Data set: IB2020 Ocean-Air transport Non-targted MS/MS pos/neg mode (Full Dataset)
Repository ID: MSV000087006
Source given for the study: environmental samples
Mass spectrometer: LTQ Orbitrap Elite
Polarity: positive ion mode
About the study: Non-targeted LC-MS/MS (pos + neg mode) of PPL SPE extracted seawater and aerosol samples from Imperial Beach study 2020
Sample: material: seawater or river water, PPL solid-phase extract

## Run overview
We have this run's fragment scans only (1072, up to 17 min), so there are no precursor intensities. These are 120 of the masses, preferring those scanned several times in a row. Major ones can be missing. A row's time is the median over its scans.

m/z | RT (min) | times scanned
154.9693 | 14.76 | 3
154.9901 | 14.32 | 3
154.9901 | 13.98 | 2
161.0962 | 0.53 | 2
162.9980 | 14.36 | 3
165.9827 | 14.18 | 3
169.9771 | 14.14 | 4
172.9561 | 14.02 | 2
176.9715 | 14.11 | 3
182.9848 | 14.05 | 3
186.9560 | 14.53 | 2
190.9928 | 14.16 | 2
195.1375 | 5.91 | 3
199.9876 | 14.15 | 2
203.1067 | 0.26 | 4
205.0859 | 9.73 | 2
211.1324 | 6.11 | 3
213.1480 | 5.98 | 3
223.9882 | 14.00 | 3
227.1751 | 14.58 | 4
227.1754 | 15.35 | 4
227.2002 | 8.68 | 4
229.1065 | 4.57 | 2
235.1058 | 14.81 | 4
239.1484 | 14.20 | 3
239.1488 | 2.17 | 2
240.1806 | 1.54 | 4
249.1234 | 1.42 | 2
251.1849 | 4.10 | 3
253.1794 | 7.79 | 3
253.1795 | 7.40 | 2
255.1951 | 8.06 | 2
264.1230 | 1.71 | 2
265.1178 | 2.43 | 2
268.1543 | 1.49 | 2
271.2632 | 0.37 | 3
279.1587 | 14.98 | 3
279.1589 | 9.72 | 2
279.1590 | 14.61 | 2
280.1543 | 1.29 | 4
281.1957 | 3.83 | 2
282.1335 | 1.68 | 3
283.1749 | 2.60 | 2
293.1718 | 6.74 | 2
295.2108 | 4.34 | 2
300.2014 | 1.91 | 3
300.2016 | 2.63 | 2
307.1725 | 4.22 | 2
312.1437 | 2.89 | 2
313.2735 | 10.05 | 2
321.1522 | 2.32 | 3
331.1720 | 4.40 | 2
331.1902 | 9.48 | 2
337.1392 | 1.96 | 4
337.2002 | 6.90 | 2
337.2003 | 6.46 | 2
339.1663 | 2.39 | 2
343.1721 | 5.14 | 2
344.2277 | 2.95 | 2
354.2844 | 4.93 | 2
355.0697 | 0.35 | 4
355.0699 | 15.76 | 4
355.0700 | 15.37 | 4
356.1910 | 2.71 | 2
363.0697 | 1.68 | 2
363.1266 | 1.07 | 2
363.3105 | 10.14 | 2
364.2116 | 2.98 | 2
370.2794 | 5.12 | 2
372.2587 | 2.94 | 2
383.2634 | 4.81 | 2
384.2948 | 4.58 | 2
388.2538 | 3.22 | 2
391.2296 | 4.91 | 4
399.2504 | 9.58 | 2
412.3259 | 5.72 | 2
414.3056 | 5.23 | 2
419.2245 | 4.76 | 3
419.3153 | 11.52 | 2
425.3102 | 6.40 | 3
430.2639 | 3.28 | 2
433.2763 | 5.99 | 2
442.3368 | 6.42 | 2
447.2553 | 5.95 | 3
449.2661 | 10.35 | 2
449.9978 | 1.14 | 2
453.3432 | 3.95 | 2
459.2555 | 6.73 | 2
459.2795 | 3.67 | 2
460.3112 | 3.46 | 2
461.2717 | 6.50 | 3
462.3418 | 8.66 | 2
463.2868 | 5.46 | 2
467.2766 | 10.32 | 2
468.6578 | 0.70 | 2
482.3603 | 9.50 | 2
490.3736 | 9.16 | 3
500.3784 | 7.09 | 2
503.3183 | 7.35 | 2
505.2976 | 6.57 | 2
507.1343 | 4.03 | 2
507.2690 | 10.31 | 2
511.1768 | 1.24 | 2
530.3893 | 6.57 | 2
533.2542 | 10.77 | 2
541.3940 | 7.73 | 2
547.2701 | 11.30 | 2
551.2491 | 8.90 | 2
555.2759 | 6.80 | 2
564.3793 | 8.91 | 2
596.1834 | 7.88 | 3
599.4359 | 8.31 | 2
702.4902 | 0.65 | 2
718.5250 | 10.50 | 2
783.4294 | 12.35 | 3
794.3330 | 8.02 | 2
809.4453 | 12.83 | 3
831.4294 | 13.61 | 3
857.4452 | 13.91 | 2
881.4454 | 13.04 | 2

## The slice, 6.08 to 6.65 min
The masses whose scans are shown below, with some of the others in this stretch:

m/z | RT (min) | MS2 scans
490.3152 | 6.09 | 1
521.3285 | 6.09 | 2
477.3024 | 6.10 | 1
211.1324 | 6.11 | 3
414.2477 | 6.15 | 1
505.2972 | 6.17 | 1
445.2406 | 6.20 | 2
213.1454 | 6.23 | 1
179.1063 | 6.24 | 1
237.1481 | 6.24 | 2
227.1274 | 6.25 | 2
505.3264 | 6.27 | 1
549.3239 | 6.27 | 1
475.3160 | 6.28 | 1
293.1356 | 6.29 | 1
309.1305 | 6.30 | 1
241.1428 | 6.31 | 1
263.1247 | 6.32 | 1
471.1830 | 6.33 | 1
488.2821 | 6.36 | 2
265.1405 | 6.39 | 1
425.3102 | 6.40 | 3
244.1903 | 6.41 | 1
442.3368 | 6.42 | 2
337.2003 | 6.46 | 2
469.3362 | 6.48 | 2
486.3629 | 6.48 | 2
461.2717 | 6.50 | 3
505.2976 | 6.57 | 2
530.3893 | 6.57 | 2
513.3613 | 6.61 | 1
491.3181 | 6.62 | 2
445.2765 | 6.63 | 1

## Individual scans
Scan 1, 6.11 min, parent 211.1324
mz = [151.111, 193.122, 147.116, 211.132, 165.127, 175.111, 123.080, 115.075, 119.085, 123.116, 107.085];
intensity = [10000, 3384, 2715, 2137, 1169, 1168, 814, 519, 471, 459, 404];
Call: Likely formula C12H18O3 ([M+H]+, ion C12H19O3+). Estimated probability 0.90.
Chance of each structure for C12H18O3 [M+H]+:
  Jasmonic acid, CCC=CCC1C(=O)CCC1CC(=O)O (21%)
  CCCc1oc(CCC(=O)O)c(C)c1C (in silico) (9%)
  other (70%)
Peak formulas, by exact mass:
  m/z 107.085 C8H11+
  m/z 115.075 C6H11O2+ (C6H8O lost)
  m/z 119.085 C9H11+ (C3H8O3 lost)
  m/z 123.080 C8H11O+ (C4H8O2 lost)
  m/z 123.116 C9H15+ (C3H4O3 lost)
  m/z 147.116 C11H15+ (CH2O2 + H2O lost)
  m/z 151.111 C10H15O+ (C2H4O2 lost)
  m/z 165.127 C11H17O+ (CH2O2 lost)
  m/z 175.111 C12H15O+ (2 H2O lost)
  m/z 193.122 C12H17O2+ (H2O lost)
  m/z 211.132 C12H19O3+ precursor

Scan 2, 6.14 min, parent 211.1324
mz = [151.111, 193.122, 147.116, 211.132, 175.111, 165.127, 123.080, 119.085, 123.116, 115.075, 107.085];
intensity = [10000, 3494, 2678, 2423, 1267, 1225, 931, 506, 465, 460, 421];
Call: Likely formula C12H18O3 ([M+H]+, ion C12H19O3+). Estimated probability 0.89.
Chance of each structure for C12H18O3 [M+H]+:
  Jasmonic acid, CCC=CCC1C(=O)CCC1CC(=O)O (21%)
  CCCc1oc(CCC(=O)O)c(C)c1C (in silico) (9%)
  other (70%)
Peak formulas, by exact mass:
  m/z 107.085 C8H11+
  m/z 115.075 C6H11O2+ (C6H8O lost)
  m/z 119.085 C9H11+ (C3H8O3 lost)
  m/z 123.080 C8H11O+ (C4H8O2 lost)
  m/z 123.116 C9H15+ (C3H4O3 lost)
  m/z 147.116 C11H15+ (CH2O2 + H2O lost)
  m/z 151.111 C10H15O+ (C2H4O2 lost)
  m/z 165.127 C11H17O+ (CH2O2 lost)
  m/z 175.111 C12H15O+ (2 H2O lost)
  m/z 193.122 C12H17O2+ (H2O lost)
  m/z 211.132 C12H19O3+ precursor

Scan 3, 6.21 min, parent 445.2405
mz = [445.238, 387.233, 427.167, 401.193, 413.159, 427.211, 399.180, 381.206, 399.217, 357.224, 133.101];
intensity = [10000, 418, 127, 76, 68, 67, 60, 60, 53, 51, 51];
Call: Tentative composition C26H37O4S+. This ion alone may not settle the call. Estimated probability 0.51.
Peak formulas, by exact mass:
  m/z 133.101 C10H13+
  m/z 357.224 C23H33OS+ (C3H4O3 lost)
  m/z 387.233 C24H35O2S+ (C2H2O2 lost)
  m/z 445.238 C26H37O4S+ precursor

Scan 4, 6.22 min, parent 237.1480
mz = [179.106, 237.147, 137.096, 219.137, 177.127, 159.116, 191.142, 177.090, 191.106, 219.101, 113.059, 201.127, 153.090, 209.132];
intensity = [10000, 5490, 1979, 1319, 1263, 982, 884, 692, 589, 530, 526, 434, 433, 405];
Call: Ion formula C14H21O3+; adduct and structure open. Estimated probability 1.00.
Peak formulas, by exact mass:
  m/z 113.059 C6H9O2+
  m/z 137.096 C9H13O+
  m/z 153.090 C9H13O2+ (C5H8O lost)
  m/z 159.116 C12H15+ (C2H6O3 lost)
  m/z 177.090 C11H13O2+ (C3H8O lost)
  m/z 177.127 C12H17O+ (C2H4O2 lost)
  m/z 179.106 C11H15O2+ (C3H6O lost)
  m/z 191.106 C12H15O2+ (C2H6O lost)
  m/z 191.142 C13H19O+ (CH2O2 lost)
  m/z 201.127 C14H17O+ (2 H2O lost)
  m/z 219.137 C14H19O2+ (H2O lost)
  m/z 237.147 C14H21O3+ precursor

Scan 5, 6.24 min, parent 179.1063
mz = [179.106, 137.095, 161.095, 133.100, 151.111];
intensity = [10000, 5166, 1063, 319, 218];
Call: Ion formula C11H15O2+; adduct and structure open. Estimated probability 1.00. Likely class: Organooxygen compounds. Possibly formed in the source.
Peak formulas, by exact mass:
  m/z 133.100 C10H13+ (CH2O2 lost)
  m/z 137.095 C9H13O+ (C2H2O lost)
  m/z 151.111 C10H15O+ (CO lost)
  m/z 161.095 C11H13O+ (H2O lost)
  m/z 179.106 C11H15O2+ precursor

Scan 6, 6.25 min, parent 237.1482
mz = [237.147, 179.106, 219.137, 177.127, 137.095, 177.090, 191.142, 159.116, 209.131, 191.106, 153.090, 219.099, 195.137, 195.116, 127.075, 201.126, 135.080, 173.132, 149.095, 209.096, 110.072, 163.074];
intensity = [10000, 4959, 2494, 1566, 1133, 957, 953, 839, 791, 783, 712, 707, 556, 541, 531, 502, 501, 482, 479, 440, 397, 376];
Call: Ion formula C14H21O3+; adduct and structure open. Estimated probability 1.00.
Peak formulas, by exact mass:
  m/z 127.075 C7H11O2+
  m/z 135.080 C9H11O+
  m/z 137.095 C9H13O+
  m/z 149.095 C10H13O+ (C4H8O2 lost)
  m/z 153.090 C9H13O2+ (C5H8O lost)
  m/z 159.116 C12H15+ (C2H6O3 lost)
  m/z 163.074 C10H11O2+ (C4H10O lost)
  m/z 173.132 C13H17+ (CH2O2 + H2O lost)
  m/z 177.090 C11H13O2+ (C3H8O lost)
  m/z 177.127 C12H17O+ (C2H4O2 lost)
  m/z 179.106 C11H15O2+ (C3H6O lost)
  m/z 191.106 C12H15O2+ (C2H6O lost)
  m/z 191.142 C13H19O+ (CH2O2 lost)
  m/z 195.137 C12H19O2+ (C2H2O lost)
  m/z 201.126 C14H17O+ (2 H2O lost)
  m/z 219.137 C14H19O2+ (H2O lost)
  m/z 237.147 C14H21O3+ precursor

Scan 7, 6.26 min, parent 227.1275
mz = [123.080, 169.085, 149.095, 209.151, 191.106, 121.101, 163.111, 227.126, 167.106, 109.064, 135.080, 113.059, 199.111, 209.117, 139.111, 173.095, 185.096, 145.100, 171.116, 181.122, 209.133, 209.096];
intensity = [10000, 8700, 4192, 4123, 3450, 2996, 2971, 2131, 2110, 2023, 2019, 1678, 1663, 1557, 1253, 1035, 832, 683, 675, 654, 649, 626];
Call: Likely formula C12H18O4 ([M+H]+, ion C12H19O4+). Estimated probability 0.96.
Peak formulas, by exact mass:
  m/z 109.064 C7H9O+
  m/z 113.059 C6H9O2+
  m/z 121.101 C9H13+
  m/z 123.080 C8H11O+
  m/z 135.080 C9H11O+ (C3H8O3 lost)
  m/z 139.111 C9H15O+ (C3H4O3 lost)
  m/z 145.100 C11H13+
  m/z 149.095 C10H13O+ (C2H6O3 lost)
  m/z 163.111 C11H15O+ (CH2O2 + H2O lost)
  m/z 167.106 C10H15O2+ (C2H4O2 lost)
  m/z 169.085 C9H13O3+ (C3H6O lost)
  m/z 173.095 C12H13O+ (3 H2O lost)
  m/z 181.122 C11H17O2+ (CH2O2 lost)
  m/z 191.106 C12H15O2+ (2 H2O lost)
  m/z 209.117 C12H17O3+ (H2O lost)
  m/z 227.126 C12H19O4+ precursor

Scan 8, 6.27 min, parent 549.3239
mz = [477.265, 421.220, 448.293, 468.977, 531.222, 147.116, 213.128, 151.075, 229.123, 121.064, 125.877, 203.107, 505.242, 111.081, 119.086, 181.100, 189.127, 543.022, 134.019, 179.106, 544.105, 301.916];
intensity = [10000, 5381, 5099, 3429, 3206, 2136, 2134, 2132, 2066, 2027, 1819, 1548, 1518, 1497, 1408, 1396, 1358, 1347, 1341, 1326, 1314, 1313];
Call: Ion formula C25H50NaO11+; adduct and structure open. This ion alone may not settle the call.

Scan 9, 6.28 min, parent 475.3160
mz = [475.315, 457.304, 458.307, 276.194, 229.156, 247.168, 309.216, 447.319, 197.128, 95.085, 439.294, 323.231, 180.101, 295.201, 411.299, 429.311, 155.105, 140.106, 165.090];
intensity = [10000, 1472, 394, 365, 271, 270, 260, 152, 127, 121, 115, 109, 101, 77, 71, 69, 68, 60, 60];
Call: Ion formula C27H43N2O5+; adduct and structure open. Estimated probability 0.99.
Peak formulas, by exact mass:
  m/z 95.085 C7H11+
  m/z 140.106 C8H14NO+
  m/z 155.105 C9H15O2+
  m/z 165.090 C10H13O2+
  m/z 180.101 C10H14NO2+
  m/z 197.128 C10H17N2O2+
  m/z 247.168 C16H23O2+
  m/z 276.194 C17H26NO2+
  m/z 309.216 C17H29N2O3+
  m/z 323.231 C18H31N2O3+
  m/z 411.299 C26H39N2O2+ (CH2O2 + H2O lost)
  m/z 429.311 C26H41N2O3+ (CH2O2 lost)
  m/z 439.294 C27H39N2O3+ (2 H2O lost)
  m/z 447.319 C26H43N2O4+ (CO lost)
  m/z 457.304 C27H41N2O4+ (H2O lost)
  m/z 475.315 C27H43N2O5+ precursor

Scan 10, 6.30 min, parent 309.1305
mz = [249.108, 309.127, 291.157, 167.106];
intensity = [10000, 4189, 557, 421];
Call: Likely formula C14H22O6 ([M+Na]+, ion C14H22NaO6+). Estimated probability 0.99.
Peak formulas, by exact mass:
  m/z 167.106 C10H15O2+
  m/z 249.108 C12H18NaO4+ (C2H4O2 lost)
  m/z 309.127 C14H22NaO6+ precursor

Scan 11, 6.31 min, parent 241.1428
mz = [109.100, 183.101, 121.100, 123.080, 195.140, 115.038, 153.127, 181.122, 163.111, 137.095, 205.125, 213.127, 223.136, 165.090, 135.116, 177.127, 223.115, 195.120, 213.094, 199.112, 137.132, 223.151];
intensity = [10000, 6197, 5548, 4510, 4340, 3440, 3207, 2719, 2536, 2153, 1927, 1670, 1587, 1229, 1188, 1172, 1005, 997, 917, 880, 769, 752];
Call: Likely formula C13H20O4 ([M+H]+, ion C13H21O4+). Estimated probability 0.92.
Peak formulas, by exact mass:
  m/z 109.100 C8H13+
  m/z 115.038 C5H7O3+
  m/z 121.100 C9H13+
  m/z 123.080 C8H11O+
  m/z 135.116 C10H15+
  m/z 137.095 C9H13O+
  m/z 137.132 C10H17+
  m/z 153.127 C10H17O+ (C3H4O3 lost)
  m/z 163.111 C11H15O+ (C2H6O3 lost)
  m/z 165.090 C10H13O2+ (C3H8O2 lost)
  m/z 177.127 C12H17O+ (CH2O2 + H2O lost)
  m/z 181.122 C11H17O2+ (C2H4O2 lost)
  m/z 183.101 C10H15O3+ (C3H6O lost)

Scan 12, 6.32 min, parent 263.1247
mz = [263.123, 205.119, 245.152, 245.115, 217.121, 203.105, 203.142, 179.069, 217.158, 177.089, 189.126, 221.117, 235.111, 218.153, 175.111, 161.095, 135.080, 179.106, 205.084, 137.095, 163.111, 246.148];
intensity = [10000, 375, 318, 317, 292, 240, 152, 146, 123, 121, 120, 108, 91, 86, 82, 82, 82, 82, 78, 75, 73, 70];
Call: Elutes with scan 11, and the two masses fit one molecule, C13H20O4, as [M+H]+ there and [M+Na]+ here. Going by this scan only: Tentative composition C10H19N2O6+. This spectrum alone may not be enough to confirm it.

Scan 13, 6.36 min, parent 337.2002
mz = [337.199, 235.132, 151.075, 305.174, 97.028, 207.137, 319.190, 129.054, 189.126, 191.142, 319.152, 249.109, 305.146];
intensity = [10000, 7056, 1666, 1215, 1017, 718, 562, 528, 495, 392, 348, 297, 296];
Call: Ion formula C19H29O5+; adduct and structure open. Estimated probability 0.93.
Peak formulas, by exact mass:
  m/z 97.028 C5H5O2+
  m/z 129.054 C6H9O3+
  m/z 151.075 C9H11O2+
  m/z 189.126 C13H17O+
  m/z 191.142 C13H19O+
  m/z 207.137 C13H19O2+
  m/z 235.132 C14H19O3+
  m/z 305.174 C18H25O4+ (CH4O lost)
  m/z 319.190 C19H27O4+ (H2O lost)
  m/z 337.199 C19H29O5+ precursor

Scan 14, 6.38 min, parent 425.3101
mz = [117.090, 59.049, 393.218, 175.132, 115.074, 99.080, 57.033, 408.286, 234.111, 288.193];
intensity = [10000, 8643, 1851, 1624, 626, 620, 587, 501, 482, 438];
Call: Formula C21H44O8, ion [M+H]+. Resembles PPG (7) (CC(O)COC(C)COC(C)COC(C)COC(C)COC(C)COC(C)CO) but not peak for peak; possibly an isomer.
Peak formulas, by exact mass:
  m/z 57.033 C3H5O+
  m/z 59.049 C3H7O+
  m/z 99.080 C6H11O+
  m/z 115.074 C6H11O2+
  m/z 117.090 C6H13O2+
  m/z 175.132 C9H19O3+

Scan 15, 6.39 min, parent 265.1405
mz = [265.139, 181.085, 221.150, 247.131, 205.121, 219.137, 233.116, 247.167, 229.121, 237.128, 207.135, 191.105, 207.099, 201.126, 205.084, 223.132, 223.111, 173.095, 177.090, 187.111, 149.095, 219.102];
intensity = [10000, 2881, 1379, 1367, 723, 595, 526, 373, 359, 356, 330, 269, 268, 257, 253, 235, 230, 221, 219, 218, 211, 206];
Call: Tentative composition C13H22NaO4+. Estimated probability 0.63.
Peak formulas, by exact mass:
  m/z 149.095 C10H13O+
  m/z 173.095 C12H13O+
  m/z 177.090 C11H13O2+
  m/z 181.085 C10H13O3+
  m/z 187.111 C13H15O+
  m/z 191.105 C12H15O2+
  m/z 205.121 C13H17O2+
  m/z 207.135 C11H20NaO2+ (C2H2O2 lost)
  m/z 221.150 C12H22NaO2+ (CO2 lost)
  m/z 223.132 C13H19O3+
  m/z 265.139 C13H22NaO4+ precursor

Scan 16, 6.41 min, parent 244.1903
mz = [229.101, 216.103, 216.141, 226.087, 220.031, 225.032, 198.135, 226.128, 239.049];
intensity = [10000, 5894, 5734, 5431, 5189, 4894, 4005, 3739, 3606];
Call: Ion formula C13H26NO3+; adduct and structure open. A better scan would help confirm this.

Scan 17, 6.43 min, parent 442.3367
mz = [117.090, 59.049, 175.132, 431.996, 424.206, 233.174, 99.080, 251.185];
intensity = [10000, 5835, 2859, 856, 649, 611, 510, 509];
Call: Comes out with scan 14, and the two masses fit one molecule, C21H44O8, as [M+H]+ there and [M+NH4]+ here. [M+NH4]+ of C21H44O8, probably PPG (7), CC(O)COC(C)COC(C)COC(C)COC(C)COC(C)COC(C)CO. Estimated probability 0.82.
Chance of each structure for C21H44O8 [M+NH4]+:
  PPG (7), CC(O)COC(C)COC(C)COC(C)COC(C)COC(C)COC(C)CO (82%)
  CC(O)COCC(C)OCC(C)OCC(C)OCC(C)OCC(C)OCC(C)O (3%)
  other (15%)
Peak formulas, by exact mass:
  m/z 59.049 C3H7O+
  m/z 99.080 C6H11O+
  m/z 117.090 C6H13O2+
  m/z 175.132 C9H19O3+
  m/z 233.174 C12H25O4+

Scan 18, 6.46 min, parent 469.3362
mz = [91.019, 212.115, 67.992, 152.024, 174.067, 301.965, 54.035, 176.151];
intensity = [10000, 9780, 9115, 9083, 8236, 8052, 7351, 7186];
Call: Tentative composition C23H49O9+. A better scan would help confirm this.

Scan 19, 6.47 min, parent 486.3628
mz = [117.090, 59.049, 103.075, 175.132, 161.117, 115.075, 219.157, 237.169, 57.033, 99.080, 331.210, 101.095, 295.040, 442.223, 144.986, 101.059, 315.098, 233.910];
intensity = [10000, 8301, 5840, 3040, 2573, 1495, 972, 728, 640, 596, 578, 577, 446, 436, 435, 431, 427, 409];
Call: Likely formula C23H48O9 ([M+NH4]+, ion C23H52NO9+). Estimated probability 0.94.
Chance of each structure for C23H48O9 [M+NH4]+:
  CC(O)COC(C)COC(C)COC(C)COC(C)COC(C)COC(C)COCCO (in silico) (9%)
  CC(CO)OCC(C)OCC(C)OCC(C)OCC(C)OCC(C)OCC(C)OCCO (in silico) (3%)
  other (88%)
Peak formulas, by exact mass:
  m/z 57.033 C3H5O+
  m/z 59.049 C3H7O+
  m/z 99.080 C6H11O+
  m/z 101.059 C5H9O2+
  m/z 101.095 C6H13O+
  m/z 103.075 C5H11O2+
  m/z 115.075 C6H11O2+
  m/z 117.090 C6H13O2+
  m/z 161.117 C8H17O3+
  m/z 175.132 C9H19O3+
  m/z 219.157 C11H23O4+
  m/z 237.169 C11H25O5+

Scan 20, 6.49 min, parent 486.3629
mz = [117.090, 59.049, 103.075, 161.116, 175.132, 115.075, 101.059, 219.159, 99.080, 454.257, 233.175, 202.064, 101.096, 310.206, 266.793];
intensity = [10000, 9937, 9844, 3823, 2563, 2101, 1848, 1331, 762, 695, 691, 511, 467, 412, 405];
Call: Likely formula C23H48O9 ([M+NH4]+, ion C23H52NO9+). Estimated probability 0.94. Likely class: Organooxygen compounds.
Chance of each structure for C23H48O9 [M+NH4]+:
  CC(O)COC(C)COC(C)COC(C)COC(C)COC(C)COC(C)COCCO (in silico) (9%)
  CC(CO)OCC(C)OCC(C)OCC(C)OCC(C)OCC(C)OCC(C)OCCO (in silico) (3%)
  other (88%)
Peak formulas, by exact mass:
  m/z 59.049 C3H7O+
  m/z 99.080 C6H11O+
  m/z 101.059 C5H9O2+
  m/z 101.096 C6H13O+
  m/z 103.075 C5H11O2+
  m/z 115.075 C6H11O2+
  m/z 117.090 C6H13O2+
  m/z 161.116 C8H17O3+
  m/z 175.132 C9H19O3+

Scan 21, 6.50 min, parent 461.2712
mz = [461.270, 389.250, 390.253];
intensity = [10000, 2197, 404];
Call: Likely formula C21H42O9 ([M+Na]+, ion C21H42NaO9+). Estimated probability 0.99.
Chance of each structure for C21H42O9 [M+Na]+:
  CCCCCCOCCOCCOCCOCCOCCOCCOCCC(=O)O (49%)
  CC(O)COC(C)COC(C)COC(C)COC(C)COC(C)COCCC(=O)O (4%)
  CC(O)COC(C)COC(C)COC(C)COC(C)COC(C)COC(C)C(=O)O (in silico) (4%)
  other (43%)
Peak formulas, by exact mass:
  m/z 389.250 C18H38NaO7+ (C3H4O2 lost)
  m/z 461.270 C21H42NaO9+ precursor

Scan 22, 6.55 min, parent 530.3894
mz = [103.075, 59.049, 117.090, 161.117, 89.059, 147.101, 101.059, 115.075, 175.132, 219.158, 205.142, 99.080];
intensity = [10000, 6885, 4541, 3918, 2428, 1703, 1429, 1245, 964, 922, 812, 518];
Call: Likely formula C25H52O10 ([M+NH4]+, ion C25H56NO10+). Estimated probability 0.93.
Chance of each structure for C25H52O10 [M+NH4]+:
  CC(CO)OCC(C)OCC(C)OCC(C)OCC(C)OCC(C)OCC(C)OCCOCCO (in silico) (13%)
  other (87%)
Peak formulas, by exact mass:
  m/z 59.049 C3H7O+
  m/z 89.059 C4H9O2+
  m/z 99.080 C6H11O+
  m/z 101.059 C5H9O2+
  m/z 103.075 C5H11O2+
  m/z 115.075 C6H11O2+
  m/z 117.090 C6H13O2+
  m/z 147.101 C7H15O3+
  m/z 161.117 C8H17O3+
  m/z 175.132 C9H19O3+
  m/z 205.142 C10H21O4+
  m/z 219.158 C11H23O4+

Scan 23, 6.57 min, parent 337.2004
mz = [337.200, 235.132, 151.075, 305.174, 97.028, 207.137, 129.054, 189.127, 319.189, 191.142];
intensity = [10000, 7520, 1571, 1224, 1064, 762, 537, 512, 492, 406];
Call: Ion formula C19H29O5+; adduct and structure open. Estimated probability 1.00.
Peak formulas, by exact mass:
  m/z 97.028 C5H5O2+
  m/z 129.054 C6H9O3+
  m/z 151.075 C9H11O2+
  m/z 189.127 C13H17O+
  m/z 191.142 C13H19O+
  m/z 207.137 C13H19O2+
  m/z 235.132 C14H19O3+
  m/z 305.174 C18H25O4+ (CH4O lost)
  m/z 319.189 C19H27O4+ (H2O lost)
  m/z 337.200 C19H29O5+ precursor

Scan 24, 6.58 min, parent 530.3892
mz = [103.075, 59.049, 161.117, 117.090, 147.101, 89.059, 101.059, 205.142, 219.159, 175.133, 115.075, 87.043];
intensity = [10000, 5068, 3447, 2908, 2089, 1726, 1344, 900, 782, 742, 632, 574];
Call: Likely formula C25H52O10 ([M+NH4]+, ion C25H56NO10+). Estimated probability 0.93.
Chance of each structure for C25H52O10 [M+NH4]+:
  CC(CO)OCC(C)OCC(C)OCC(C)OCC(C)OCC(C)OCC(C)OCCOCCO (in silico) (13%)
  other (87%)
Peak formulas, by exact mass:
  m/z 59.049 C3H7O+
  m/z 87.043 C4H7O2+
  m/z 89.059 C4H9O2+
  m/z 101.059 C5H9O2+
  m/z 103.075 C5H11O2+
  m/z 115.075 C6H11O2+
  m/z 117.090 C6H13O2+
  m/z 147.101 C7H15O3+
  m/z 161.117 C8H17O3+
  m/z 175.133 C9H19O3+
  m/z 205.142 C10H21O4+
  m/z 219.159 C11H23O4+

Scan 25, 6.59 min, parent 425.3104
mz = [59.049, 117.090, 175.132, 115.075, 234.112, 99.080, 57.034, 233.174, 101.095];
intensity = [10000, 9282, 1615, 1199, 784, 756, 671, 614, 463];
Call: Comes out with scan 17, and together they fit one molecule, C21H44O8, as [M+NH4]+ there and [M+H]+ here. [M+H]+ of C21H44O8. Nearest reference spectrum PPG (7), CC(O)COC(C)COC(C)COC(C)COC(C)COC(C)COC(C)CO; the fit is partial, so an isomer is as likely.
Peak formulas, by exact mass:
  m/z 57.034 C3H5O+
  m/z 59.049 C3H7O+
  m/z 99.080 C6H11O+
  m/z 115.075 C6H11O2+
  m/z 117.090 C6H13O2+
  m/z 175.132 C9H19O3+
  m/z 233.174 C12H25O4+

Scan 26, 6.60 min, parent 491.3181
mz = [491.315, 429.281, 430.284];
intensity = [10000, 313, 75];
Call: Likely formula C23H48O9 ([M+Na]+, ion C23H48NaO9+). This ion alone may not settle the call. Estimated probability 0.90.

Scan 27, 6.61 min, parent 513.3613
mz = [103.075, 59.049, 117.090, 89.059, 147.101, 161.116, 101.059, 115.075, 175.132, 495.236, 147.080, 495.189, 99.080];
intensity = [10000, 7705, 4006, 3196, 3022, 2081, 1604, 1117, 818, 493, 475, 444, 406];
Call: Comes out with scan 22, and the two masses fit one molecule, C25H52O10, as [M+NH4]+ there and [M+H]+ here. That would make the ion C25H53O10+.
Peak formulas, by exact mass:
  m/z 59.049 C3H7O+
  m/z 89.059 C4H9O2+
  m/z 99.080 C6H11O+
  m/z 101.059 C5H9O2+
  m/z 103.075 C5H11O2+
  m/z 115.075 C6H11O2+
  m/z 117.090 C6H13O2+
  m/z 147.080 C10H11O+
  m/z 147.101 C7H15O3+
  m/z 161.116 C8H17O3+
  m/z 175.132 C9H19O3+

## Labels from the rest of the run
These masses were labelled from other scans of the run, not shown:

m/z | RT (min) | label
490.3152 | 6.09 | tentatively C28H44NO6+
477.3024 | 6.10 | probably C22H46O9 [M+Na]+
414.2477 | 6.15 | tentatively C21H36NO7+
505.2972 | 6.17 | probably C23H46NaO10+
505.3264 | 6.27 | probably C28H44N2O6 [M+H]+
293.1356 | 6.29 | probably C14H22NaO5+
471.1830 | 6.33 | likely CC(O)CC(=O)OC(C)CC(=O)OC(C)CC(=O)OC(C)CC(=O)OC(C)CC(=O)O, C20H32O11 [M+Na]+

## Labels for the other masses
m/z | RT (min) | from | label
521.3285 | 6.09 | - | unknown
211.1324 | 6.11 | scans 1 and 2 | probably C12H18O3 [M+H]+
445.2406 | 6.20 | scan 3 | tentatively C26H37O4S+
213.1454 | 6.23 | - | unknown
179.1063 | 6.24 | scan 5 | C11H15O2+
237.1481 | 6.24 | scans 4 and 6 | C14H21O3+
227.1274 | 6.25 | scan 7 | probably C12H18O4 [M+H]+
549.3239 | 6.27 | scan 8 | probably C25H50NaO11+
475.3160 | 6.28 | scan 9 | C27H43N2O5+
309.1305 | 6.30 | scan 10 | probably C14H22O6 [M+Na]+
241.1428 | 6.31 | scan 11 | probably C13H20O4 [M+H]+
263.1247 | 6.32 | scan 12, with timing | tentatively C10H19N2O6+, though it may just be [M+Na]+ of the molecule that gives 241.1428 (C13H20O4)
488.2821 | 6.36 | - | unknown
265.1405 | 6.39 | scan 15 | tentatively C13H22NaO4+
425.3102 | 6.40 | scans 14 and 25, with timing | probably [M+H]+ of the molecule that gives 442.3368 (likely PPG (7)), usually a lab contaminant
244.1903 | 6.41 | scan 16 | probably C13H26NO3+
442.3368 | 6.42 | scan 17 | likely PPG (7), C21H44O8 [M+NH4]+, usually a lab contaminant
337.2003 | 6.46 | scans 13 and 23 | C19H29O5+
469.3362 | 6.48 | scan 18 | tentatively C23H49O9+
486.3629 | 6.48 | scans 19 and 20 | probably C23H48O9 [M+NH4]+
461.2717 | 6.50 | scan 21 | probably C21H42O9 [M+Na]+
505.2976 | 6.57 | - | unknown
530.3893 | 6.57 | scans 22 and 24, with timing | probably [M+NH4]+ of the molecule that gives 513.3613 (C25H52O10)
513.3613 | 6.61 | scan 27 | probably C25H52O10 [M+H]+
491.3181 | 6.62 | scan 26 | probably C23H48O9 [M+Na]+
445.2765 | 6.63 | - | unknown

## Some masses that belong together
- At 6.42 min, 2 masses probably come from one molecule, likely PPG (7) (C21H44O8), usually a lab contaminant: 442.3368 [M+NH4]+ and 425.3102 [M+H]+.
- At 6.61 min, 2 masses probably come from one molecule, C25H52O10: 513.3613 [M+H]+ and 530.3893 [M+NH4]+.